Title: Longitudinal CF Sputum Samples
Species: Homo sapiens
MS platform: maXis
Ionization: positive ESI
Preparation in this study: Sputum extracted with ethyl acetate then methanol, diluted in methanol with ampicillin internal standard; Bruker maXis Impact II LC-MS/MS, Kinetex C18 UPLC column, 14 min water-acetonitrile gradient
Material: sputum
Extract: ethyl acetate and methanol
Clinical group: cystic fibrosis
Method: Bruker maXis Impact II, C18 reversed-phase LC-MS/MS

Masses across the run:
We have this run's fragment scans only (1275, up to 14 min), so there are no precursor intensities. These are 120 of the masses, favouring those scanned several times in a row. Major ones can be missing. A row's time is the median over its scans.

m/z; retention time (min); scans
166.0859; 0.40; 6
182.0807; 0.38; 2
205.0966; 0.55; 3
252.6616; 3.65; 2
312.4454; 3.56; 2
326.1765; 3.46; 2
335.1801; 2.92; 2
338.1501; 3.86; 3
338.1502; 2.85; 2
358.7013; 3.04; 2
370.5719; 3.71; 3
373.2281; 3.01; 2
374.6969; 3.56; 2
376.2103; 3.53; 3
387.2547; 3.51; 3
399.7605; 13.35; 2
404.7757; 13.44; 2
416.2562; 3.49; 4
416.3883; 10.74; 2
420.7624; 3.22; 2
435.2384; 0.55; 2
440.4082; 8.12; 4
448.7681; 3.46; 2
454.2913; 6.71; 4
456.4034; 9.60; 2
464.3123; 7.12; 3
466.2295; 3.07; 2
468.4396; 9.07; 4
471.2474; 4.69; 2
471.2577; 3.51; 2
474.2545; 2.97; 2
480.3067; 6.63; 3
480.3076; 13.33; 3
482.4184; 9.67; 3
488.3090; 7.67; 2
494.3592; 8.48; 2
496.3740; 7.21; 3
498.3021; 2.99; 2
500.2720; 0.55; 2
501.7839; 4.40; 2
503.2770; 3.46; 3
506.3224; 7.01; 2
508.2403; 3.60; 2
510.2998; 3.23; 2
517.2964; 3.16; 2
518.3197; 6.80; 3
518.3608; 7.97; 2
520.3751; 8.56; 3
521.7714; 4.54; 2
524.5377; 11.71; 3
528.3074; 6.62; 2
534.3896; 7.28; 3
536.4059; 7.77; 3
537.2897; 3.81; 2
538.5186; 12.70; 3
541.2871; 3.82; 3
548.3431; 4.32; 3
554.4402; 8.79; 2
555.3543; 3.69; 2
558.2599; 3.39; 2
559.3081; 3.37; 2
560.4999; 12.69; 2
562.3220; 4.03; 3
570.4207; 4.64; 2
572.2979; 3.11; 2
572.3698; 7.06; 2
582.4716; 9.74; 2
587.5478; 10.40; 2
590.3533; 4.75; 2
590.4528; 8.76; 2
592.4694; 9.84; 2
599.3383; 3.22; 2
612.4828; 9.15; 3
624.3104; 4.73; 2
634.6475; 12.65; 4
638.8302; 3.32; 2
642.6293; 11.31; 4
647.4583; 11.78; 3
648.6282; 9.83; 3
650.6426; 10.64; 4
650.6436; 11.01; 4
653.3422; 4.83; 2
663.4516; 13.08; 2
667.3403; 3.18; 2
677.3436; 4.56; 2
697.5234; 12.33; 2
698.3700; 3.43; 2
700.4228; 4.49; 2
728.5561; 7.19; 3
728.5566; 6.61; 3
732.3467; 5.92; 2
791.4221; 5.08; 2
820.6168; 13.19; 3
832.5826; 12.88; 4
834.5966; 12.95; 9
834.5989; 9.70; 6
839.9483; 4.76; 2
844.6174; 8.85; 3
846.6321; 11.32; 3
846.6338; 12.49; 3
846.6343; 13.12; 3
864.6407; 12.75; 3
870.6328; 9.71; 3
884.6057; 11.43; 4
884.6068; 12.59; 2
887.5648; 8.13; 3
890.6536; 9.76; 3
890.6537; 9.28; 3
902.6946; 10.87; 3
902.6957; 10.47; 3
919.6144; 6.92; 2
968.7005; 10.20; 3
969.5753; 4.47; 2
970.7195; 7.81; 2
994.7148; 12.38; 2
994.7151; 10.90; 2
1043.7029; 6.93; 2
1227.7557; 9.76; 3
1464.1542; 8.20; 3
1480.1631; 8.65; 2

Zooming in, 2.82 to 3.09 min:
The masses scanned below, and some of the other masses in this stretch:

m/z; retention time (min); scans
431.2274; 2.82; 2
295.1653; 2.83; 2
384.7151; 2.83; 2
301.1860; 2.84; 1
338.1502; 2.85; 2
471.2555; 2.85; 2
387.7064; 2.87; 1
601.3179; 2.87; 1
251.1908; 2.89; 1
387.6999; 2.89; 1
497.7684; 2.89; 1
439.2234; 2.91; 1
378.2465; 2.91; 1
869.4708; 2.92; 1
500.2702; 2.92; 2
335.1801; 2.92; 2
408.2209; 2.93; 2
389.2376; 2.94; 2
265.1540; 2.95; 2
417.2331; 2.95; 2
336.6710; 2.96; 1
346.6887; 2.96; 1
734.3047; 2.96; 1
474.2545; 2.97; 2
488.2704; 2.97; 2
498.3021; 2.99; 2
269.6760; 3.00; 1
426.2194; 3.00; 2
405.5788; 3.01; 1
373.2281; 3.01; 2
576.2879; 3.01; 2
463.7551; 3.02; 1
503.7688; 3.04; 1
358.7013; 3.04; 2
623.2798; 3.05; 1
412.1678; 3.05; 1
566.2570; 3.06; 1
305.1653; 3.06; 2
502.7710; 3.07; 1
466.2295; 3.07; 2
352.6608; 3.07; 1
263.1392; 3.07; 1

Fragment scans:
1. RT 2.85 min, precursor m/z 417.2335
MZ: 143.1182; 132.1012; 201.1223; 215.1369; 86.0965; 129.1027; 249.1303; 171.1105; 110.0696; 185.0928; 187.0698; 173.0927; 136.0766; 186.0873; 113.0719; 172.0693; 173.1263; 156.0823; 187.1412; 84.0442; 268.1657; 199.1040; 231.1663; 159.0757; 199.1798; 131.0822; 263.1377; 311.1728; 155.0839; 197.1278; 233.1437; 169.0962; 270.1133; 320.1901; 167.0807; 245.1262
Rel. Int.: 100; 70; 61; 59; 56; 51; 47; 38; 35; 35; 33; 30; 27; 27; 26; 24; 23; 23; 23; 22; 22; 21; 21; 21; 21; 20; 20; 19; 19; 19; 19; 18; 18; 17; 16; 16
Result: Tentative composition C18H33N4O7+.
Fragment ions:
- 311.1728 = C16H25NO5+•
- 268.1657 = C13H22N3O3+ (loss of C5H11NO4)
- 201.1223 = C9H17N2O3+
- 199.1798 = C11H23N2O+
- 199.1040 = C4H15N4O5+
- 197.1278 = C10H17N2O2+
- 186.0873 = C7H12N3O3+
- 169.0962 = C8H13N2O2+
- 167.0807 = C8H11N2O2+
- 159.0757 = C6H11N2O3+
- 143.1182 = C7H15N2O+
- 132.1012 = C6H14NO2+
- 131.0822 = C5H11N2O2+
- 129.1027 = C6H13N2O+
- 86.0965 = C5H12N+
- 84.0442 = C4H6NO+

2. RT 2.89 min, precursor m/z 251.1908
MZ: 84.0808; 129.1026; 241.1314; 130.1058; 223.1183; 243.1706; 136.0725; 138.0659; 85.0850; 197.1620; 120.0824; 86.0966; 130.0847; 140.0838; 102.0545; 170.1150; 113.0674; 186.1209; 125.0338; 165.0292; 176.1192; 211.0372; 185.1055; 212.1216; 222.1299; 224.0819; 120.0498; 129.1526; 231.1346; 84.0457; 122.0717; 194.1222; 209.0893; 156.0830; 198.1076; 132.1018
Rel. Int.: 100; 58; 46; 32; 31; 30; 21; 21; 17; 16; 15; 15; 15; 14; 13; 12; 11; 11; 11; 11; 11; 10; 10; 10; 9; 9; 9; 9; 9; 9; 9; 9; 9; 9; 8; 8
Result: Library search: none. No formula scored well. Low-mass fragments fit 86.0966 C5H12N+.

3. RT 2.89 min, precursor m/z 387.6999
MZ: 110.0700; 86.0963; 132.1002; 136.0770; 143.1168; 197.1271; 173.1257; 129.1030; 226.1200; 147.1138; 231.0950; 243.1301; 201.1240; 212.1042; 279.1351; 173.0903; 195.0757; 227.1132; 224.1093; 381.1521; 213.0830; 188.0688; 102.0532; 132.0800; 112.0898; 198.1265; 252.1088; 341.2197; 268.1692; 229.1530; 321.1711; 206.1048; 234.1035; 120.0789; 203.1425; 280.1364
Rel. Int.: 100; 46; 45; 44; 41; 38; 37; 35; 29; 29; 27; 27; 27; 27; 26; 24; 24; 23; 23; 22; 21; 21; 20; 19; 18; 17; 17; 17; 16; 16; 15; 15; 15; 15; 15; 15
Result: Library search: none. No formula scored well. Low-mass fragments fit 132.0800 C9H10N+, 86.0963 C5H12N+.

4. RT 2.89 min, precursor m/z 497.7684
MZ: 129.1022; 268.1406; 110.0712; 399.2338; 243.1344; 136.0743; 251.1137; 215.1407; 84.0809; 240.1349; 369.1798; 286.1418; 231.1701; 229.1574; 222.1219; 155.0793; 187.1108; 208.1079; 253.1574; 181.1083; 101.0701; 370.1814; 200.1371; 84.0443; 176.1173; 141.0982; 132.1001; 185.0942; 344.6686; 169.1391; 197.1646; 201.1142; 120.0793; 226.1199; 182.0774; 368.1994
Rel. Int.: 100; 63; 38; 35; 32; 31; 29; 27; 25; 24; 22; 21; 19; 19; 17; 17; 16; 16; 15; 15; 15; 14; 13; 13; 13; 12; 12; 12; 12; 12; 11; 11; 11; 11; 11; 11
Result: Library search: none. No formula scored well. Low-mass fragments fit 129.1022 C6H13N2O+, 110.0712 C5H8N3+, 101.0701 C4H9N2O+, 84.0809 C5H10N+, 84.0443 C4H6NO+.

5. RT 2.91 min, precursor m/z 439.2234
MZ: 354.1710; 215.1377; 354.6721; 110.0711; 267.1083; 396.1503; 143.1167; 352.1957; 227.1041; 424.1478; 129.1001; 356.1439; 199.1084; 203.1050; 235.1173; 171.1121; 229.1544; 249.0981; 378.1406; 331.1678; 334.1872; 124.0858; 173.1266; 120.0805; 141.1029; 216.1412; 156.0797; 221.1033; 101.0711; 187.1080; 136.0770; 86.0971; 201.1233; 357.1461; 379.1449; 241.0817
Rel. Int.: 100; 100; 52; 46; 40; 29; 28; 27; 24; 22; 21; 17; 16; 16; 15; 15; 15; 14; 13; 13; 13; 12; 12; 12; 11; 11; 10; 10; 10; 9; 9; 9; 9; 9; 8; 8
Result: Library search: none. No formula scored well. Low-mass fragments fit 120.0805 C8H10N+, 110.0711 C5H8N3+, 101.0711 C4H9N2O+.

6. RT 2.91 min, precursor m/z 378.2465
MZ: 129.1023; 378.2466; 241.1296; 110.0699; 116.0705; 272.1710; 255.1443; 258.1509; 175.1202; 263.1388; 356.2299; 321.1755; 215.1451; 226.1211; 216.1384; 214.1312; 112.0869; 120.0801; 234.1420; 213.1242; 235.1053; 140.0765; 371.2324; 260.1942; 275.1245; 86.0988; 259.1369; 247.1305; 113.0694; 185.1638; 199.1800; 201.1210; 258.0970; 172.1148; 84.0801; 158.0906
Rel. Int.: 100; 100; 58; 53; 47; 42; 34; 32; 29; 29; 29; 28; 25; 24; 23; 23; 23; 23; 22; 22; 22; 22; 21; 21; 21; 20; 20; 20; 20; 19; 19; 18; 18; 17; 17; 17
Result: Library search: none. No formula scored well. Low-mass fragments fit 129.1023 C6H13N2O+, 120.0801 C8H10N+, 116.0705 C5H10NO2+, 112.0869 C5H10N3+, 84.0801 C5H10N+.

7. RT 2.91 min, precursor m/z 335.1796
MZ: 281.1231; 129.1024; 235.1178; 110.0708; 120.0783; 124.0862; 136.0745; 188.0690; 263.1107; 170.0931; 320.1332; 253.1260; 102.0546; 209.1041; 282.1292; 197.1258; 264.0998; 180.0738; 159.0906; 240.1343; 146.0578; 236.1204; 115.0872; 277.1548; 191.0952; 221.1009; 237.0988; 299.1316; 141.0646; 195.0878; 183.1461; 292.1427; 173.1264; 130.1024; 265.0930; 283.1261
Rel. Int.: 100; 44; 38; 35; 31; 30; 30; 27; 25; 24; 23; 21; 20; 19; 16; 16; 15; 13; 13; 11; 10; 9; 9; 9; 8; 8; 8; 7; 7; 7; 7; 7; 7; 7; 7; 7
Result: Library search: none. No formula scored well. Low-mass fragments fit 159.0906 C10H11N2+, 129.1024 C6H13N2O+, 124.0862 C6H10N3+, 110.0708 C5H8N3+, 102.0546 C4H8NO2+.

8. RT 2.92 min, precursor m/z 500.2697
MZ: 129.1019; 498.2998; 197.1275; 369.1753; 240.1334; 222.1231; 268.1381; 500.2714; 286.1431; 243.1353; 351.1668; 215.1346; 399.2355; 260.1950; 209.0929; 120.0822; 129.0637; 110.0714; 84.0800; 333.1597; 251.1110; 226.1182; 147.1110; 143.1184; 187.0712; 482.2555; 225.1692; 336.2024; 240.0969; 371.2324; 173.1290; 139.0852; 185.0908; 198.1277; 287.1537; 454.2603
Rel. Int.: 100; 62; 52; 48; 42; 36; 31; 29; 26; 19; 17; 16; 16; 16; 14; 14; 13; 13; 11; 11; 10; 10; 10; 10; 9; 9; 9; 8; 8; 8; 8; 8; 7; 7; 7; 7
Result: Tentative composition C22H38N5O8+.
Fragment ions:
- 500.2714 = C22H38N5O8+ (precursor)
- 369.1753 = C16H25N4O6+ (loss of C6H13NO2)
- 336.2024 = C16H26N5O3+ (loss of C6H12O5)
- 268.1381 = C10H22NO7+
- 251.1110 = C10H19O7+
- 243.1353 = C14H17N3O+•
- 240.1334 = C11H18N3O3+
- 240.0969 = C10H14N3O4+
- 226.1182 = C10H16N3O3+
- 222.1231 = C11H16N3O2+
- 198.1277 = C14H16N+
- 197.1275 = C10H17N2O2+
- 187.0712 = C7H11N2O4+
- 185.0908 = C8H13N2O3+
- 173.1290 = C8H17N2O2+
- 143.1184 = C7H15N2O+
- 129.1019 = C6H13N2O+
- 110.0714 = C5H8N3+
- 84.0800 = C5H10N+

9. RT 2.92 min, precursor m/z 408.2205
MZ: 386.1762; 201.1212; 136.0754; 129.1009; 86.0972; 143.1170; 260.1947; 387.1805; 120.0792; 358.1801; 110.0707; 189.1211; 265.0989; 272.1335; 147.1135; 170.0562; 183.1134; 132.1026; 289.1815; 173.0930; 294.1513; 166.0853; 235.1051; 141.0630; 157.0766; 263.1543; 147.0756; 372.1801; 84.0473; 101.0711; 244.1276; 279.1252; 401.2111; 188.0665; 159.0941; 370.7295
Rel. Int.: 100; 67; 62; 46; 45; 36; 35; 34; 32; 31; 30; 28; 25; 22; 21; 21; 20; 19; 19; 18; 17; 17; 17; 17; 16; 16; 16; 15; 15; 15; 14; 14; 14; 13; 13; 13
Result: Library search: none. No formula scored well. Low-mass fragments fit 147.0756 C5H11N2O3+, 136.0754 C8H10NO+, 110.0707 C5H8N3+, 101.0711 C4H9N2O+.

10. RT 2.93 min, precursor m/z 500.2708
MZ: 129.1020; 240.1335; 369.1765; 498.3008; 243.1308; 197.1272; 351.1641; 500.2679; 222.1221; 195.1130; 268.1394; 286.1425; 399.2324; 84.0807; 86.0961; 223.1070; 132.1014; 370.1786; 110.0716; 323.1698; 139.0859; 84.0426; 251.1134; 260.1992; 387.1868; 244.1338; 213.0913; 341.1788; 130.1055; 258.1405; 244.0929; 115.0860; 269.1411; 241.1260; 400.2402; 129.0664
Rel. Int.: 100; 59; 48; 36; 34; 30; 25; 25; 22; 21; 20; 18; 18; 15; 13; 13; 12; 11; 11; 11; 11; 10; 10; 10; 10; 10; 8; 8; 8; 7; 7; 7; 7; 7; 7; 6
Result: Tentative composition C22H38N5O8+.
Fragment ions:
- 500.2679 = C22H38N5O8+ (precursor)
- 400.2402 = C14H34N5O8+ (loss of C8H4)
- 387.1868 = C16H27N4O7+ (loss of C6H11NO)
- 369.1765 = C16H25N4O6+ (loss of C6H13NO2)
- 351.1641 = C16H23N4O5+ (loss of C6H15NO3)
- 258.1405 = C6H20N5O6+
- 251.1134 = C11H15N4O3+
- 244.0929 = C9H14N3O5+
- 240.1335 = C11H18N3O3+
- 223.1070 = C11H15N2O3+
- 213.0913 = C14H13O2+
- 197.1272 = C10H17N2O2+
- 195.1130 = C10H15N2O2+
- 139.0859 = C7H11N2O+
- 132.1014 = C6H14NO2+
- 129.1020 = C6H13N2O+
- 129.0664 = C5H9N2O2+
- 115.0860 = C5H11N2O+
- 110.0716 = C5H8N3+
- 86.0961 = C5H12N+
- 84.0807 = C5H10N+

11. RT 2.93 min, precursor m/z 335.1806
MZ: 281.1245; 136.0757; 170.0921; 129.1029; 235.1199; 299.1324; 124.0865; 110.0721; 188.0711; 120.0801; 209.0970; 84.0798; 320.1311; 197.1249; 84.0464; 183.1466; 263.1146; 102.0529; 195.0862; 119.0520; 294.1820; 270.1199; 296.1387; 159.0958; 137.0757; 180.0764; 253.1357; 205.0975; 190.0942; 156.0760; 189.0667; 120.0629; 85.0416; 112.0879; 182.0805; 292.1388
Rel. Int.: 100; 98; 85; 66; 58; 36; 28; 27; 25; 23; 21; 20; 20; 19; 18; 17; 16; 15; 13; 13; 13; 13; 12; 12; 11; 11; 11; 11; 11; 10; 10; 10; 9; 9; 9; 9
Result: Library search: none. No formula scored well. Low-mass fragments fit 170.0921 C7H12N3O2+, 156.0760 C6H10N3O2+, 136.0757 C8H10NO+, 124.0865 C6H10N3+, 120.0801 C8H10N+.

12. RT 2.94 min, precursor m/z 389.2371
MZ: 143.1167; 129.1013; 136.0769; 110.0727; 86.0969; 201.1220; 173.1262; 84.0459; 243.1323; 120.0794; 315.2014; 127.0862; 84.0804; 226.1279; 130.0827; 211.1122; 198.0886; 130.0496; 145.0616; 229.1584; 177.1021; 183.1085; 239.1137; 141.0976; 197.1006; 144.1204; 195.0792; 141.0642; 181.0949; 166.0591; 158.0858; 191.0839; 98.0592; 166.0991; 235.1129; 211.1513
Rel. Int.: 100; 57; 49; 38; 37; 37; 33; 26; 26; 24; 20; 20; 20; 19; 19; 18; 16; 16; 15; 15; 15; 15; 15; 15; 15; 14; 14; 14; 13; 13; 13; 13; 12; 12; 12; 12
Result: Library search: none. No formula scored well. Low-mass fragments fit 130.0496 C5H8NO3+, 127.0862 C6H11N2O+, 86.0969 C5H12N+, 84.0804 C5H10N+.

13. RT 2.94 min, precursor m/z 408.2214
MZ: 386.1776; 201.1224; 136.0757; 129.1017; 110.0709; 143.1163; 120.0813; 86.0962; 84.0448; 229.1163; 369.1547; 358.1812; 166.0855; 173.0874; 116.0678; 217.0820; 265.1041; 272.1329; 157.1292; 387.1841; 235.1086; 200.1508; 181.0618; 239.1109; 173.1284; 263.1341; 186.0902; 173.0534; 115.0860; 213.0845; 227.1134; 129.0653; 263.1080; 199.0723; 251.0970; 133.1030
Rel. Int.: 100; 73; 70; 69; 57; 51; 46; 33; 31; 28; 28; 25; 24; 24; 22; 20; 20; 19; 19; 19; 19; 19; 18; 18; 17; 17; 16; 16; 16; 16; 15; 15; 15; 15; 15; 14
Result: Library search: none. No formula scored well. Low-mass fragments fit 173.1284 C8H17N2O2+, 136.0757 C8H10NO+, 129.1017 C6H13N2O+, 129.0653 C5H9N2O2+, 115.0860 C5H11N2O+, 110.0709 C5H8N3+, 86.0962 C5H12N+, 84.0448 C4H6NO+.

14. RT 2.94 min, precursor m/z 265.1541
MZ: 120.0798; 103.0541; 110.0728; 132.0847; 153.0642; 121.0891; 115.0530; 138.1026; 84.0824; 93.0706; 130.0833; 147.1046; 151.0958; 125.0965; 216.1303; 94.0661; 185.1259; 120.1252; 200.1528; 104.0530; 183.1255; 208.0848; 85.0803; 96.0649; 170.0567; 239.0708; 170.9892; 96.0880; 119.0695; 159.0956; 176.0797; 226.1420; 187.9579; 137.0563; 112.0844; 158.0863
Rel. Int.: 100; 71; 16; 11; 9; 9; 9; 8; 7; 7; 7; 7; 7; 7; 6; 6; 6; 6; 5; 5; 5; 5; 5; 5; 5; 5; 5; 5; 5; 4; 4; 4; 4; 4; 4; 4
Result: Likely formula C14H20N2O3 ([M+H]+, ion C14H21N2O3+). Likely class: Carboxylic acids and derivatives.
Fragment ions:
- 125.0965 = C8H13O+ (loss of C6H8N2O2)
- 120.0798 = C8H10N+ (loss of C6H11NO3)
- 119.0695 = C5H11O3+ (loss of C9H10N2)
- 115.0530 = C9H7+ (loss of C5H14N2O3)
- 103.0541 = C8H7+ (loss of C6H14N2O3)
- 93.0706 = C7H9+ (loss of C7H12N2O3)

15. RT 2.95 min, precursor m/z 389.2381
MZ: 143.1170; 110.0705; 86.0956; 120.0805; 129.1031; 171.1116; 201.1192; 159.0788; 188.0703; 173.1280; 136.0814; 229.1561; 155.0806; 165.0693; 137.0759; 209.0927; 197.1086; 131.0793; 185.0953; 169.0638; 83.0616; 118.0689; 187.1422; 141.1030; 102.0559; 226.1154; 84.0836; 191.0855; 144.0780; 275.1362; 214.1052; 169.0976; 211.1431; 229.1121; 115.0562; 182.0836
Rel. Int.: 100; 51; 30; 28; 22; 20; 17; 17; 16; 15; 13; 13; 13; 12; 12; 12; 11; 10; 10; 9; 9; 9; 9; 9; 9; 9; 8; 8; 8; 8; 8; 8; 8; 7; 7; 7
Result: Tentative composition C17H33N4O6+. This ion alone may not settle the call.
Fragment ions:
- 229.1561 = C14H19N3+•
- 211.1431 = C11H19N2O2+ (loss of C6H14N2O4)
- 191.0855 = C15H11+
- 188.0703 = C11H10NO2+
- 185.0953 = C13H13O+
- 173.1280 = C8H17N2O2+
- 171.1116 = C8H15N2O2+
- 169.0976 = C8H13N2O2+
- 169.0638 = C12H9O+
- 165.0693 = C13H9+
- 159.0788 = C9H9N3+•
- 155.0806 = C7H11N2O2+
- 143.1170 = C7H15N2O+
- 120.0805 = C8H10N+
- 110.0705 = C5H8N3+
- 86.0956 = C5H12N+

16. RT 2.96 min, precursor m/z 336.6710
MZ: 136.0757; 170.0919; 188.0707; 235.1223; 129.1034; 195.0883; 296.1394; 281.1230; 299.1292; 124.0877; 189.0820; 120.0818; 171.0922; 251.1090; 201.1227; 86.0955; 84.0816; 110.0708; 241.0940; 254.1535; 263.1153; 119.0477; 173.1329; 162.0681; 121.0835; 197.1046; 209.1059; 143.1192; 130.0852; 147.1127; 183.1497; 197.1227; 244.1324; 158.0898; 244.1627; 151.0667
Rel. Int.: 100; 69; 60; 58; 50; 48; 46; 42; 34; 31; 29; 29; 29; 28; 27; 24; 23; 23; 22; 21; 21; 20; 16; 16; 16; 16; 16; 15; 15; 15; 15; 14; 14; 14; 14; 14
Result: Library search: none. No formula scored well. Low-mass fragments fit 136.0757 C8H10NO+, 110.0708 C5H8N3+, 86.0955 C5H12N+.

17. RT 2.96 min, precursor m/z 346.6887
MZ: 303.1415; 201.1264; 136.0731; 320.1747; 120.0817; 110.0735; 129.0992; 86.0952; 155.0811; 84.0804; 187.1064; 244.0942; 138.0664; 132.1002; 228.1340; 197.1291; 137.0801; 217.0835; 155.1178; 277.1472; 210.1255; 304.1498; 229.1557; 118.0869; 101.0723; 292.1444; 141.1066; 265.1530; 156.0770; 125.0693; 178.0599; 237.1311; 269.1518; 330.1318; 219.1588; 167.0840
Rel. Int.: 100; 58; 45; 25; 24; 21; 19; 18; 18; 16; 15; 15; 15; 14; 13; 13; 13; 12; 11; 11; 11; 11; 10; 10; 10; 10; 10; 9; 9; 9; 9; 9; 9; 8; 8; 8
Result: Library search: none. No formula scored well. Low-mass fragments fit 84.0804 C5H10N+.

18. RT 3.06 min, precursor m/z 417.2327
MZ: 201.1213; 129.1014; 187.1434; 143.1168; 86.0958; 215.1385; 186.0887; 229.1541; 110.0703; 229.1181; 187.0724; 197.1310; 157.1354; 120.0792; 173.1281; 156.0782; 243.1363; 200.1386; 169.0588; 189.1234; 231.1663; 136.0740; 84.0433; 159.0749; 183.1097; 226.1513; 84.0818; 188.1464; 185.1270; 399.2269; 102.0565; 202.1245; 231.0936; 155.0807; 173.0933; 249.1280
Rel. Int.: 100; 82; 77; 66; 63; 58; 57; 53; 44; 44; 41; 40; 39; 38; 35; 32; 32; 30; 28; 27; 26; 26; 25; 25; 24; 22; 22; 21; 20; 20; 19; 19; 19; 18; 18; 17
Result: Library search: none. No formula scored well. Low-mass fragments fit 173.1281 C8H17N2O2+, 86.0958 C5H12N+.

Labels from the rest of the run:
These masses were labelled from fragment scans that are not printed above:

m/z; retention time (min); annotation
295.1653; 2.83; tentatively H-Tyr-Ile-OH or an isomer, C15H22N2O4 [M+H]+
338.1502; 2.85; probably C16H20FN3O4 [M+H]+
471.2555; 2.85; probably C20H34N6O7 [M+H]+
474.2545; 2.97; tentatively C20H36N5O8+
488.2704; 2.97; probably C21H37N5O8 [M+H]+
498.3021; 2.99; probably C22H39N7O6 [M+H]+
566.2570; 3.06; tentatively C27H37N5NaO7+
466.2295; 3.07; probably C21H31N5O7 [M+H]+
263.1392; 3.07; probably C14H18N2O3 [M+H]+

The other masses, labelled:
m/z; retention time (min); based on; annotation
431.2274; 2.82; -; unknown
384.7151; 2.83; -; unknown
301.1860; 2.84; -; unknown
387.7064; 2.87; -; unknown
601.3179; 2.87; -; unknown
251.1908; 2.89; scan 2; unknown
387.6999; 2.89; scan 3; unknown
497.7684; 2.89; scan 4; unknown
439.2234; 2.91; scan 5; unknown
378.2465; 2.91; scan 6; unknown
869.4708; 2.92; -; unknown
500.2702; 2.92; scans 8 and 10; tentatively C22H38N5O8+
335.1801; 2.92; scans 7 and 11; unknown
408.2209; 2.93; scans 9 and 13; unknown
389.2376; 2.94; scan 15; tentatively C17H33N4O6+
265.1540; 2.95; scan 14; probably C14H20N2O3 [M+H]+
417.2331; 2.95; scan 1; tentatively C18H33N4O7+
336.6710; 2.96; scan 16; unknown
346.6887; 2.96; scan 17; unknown
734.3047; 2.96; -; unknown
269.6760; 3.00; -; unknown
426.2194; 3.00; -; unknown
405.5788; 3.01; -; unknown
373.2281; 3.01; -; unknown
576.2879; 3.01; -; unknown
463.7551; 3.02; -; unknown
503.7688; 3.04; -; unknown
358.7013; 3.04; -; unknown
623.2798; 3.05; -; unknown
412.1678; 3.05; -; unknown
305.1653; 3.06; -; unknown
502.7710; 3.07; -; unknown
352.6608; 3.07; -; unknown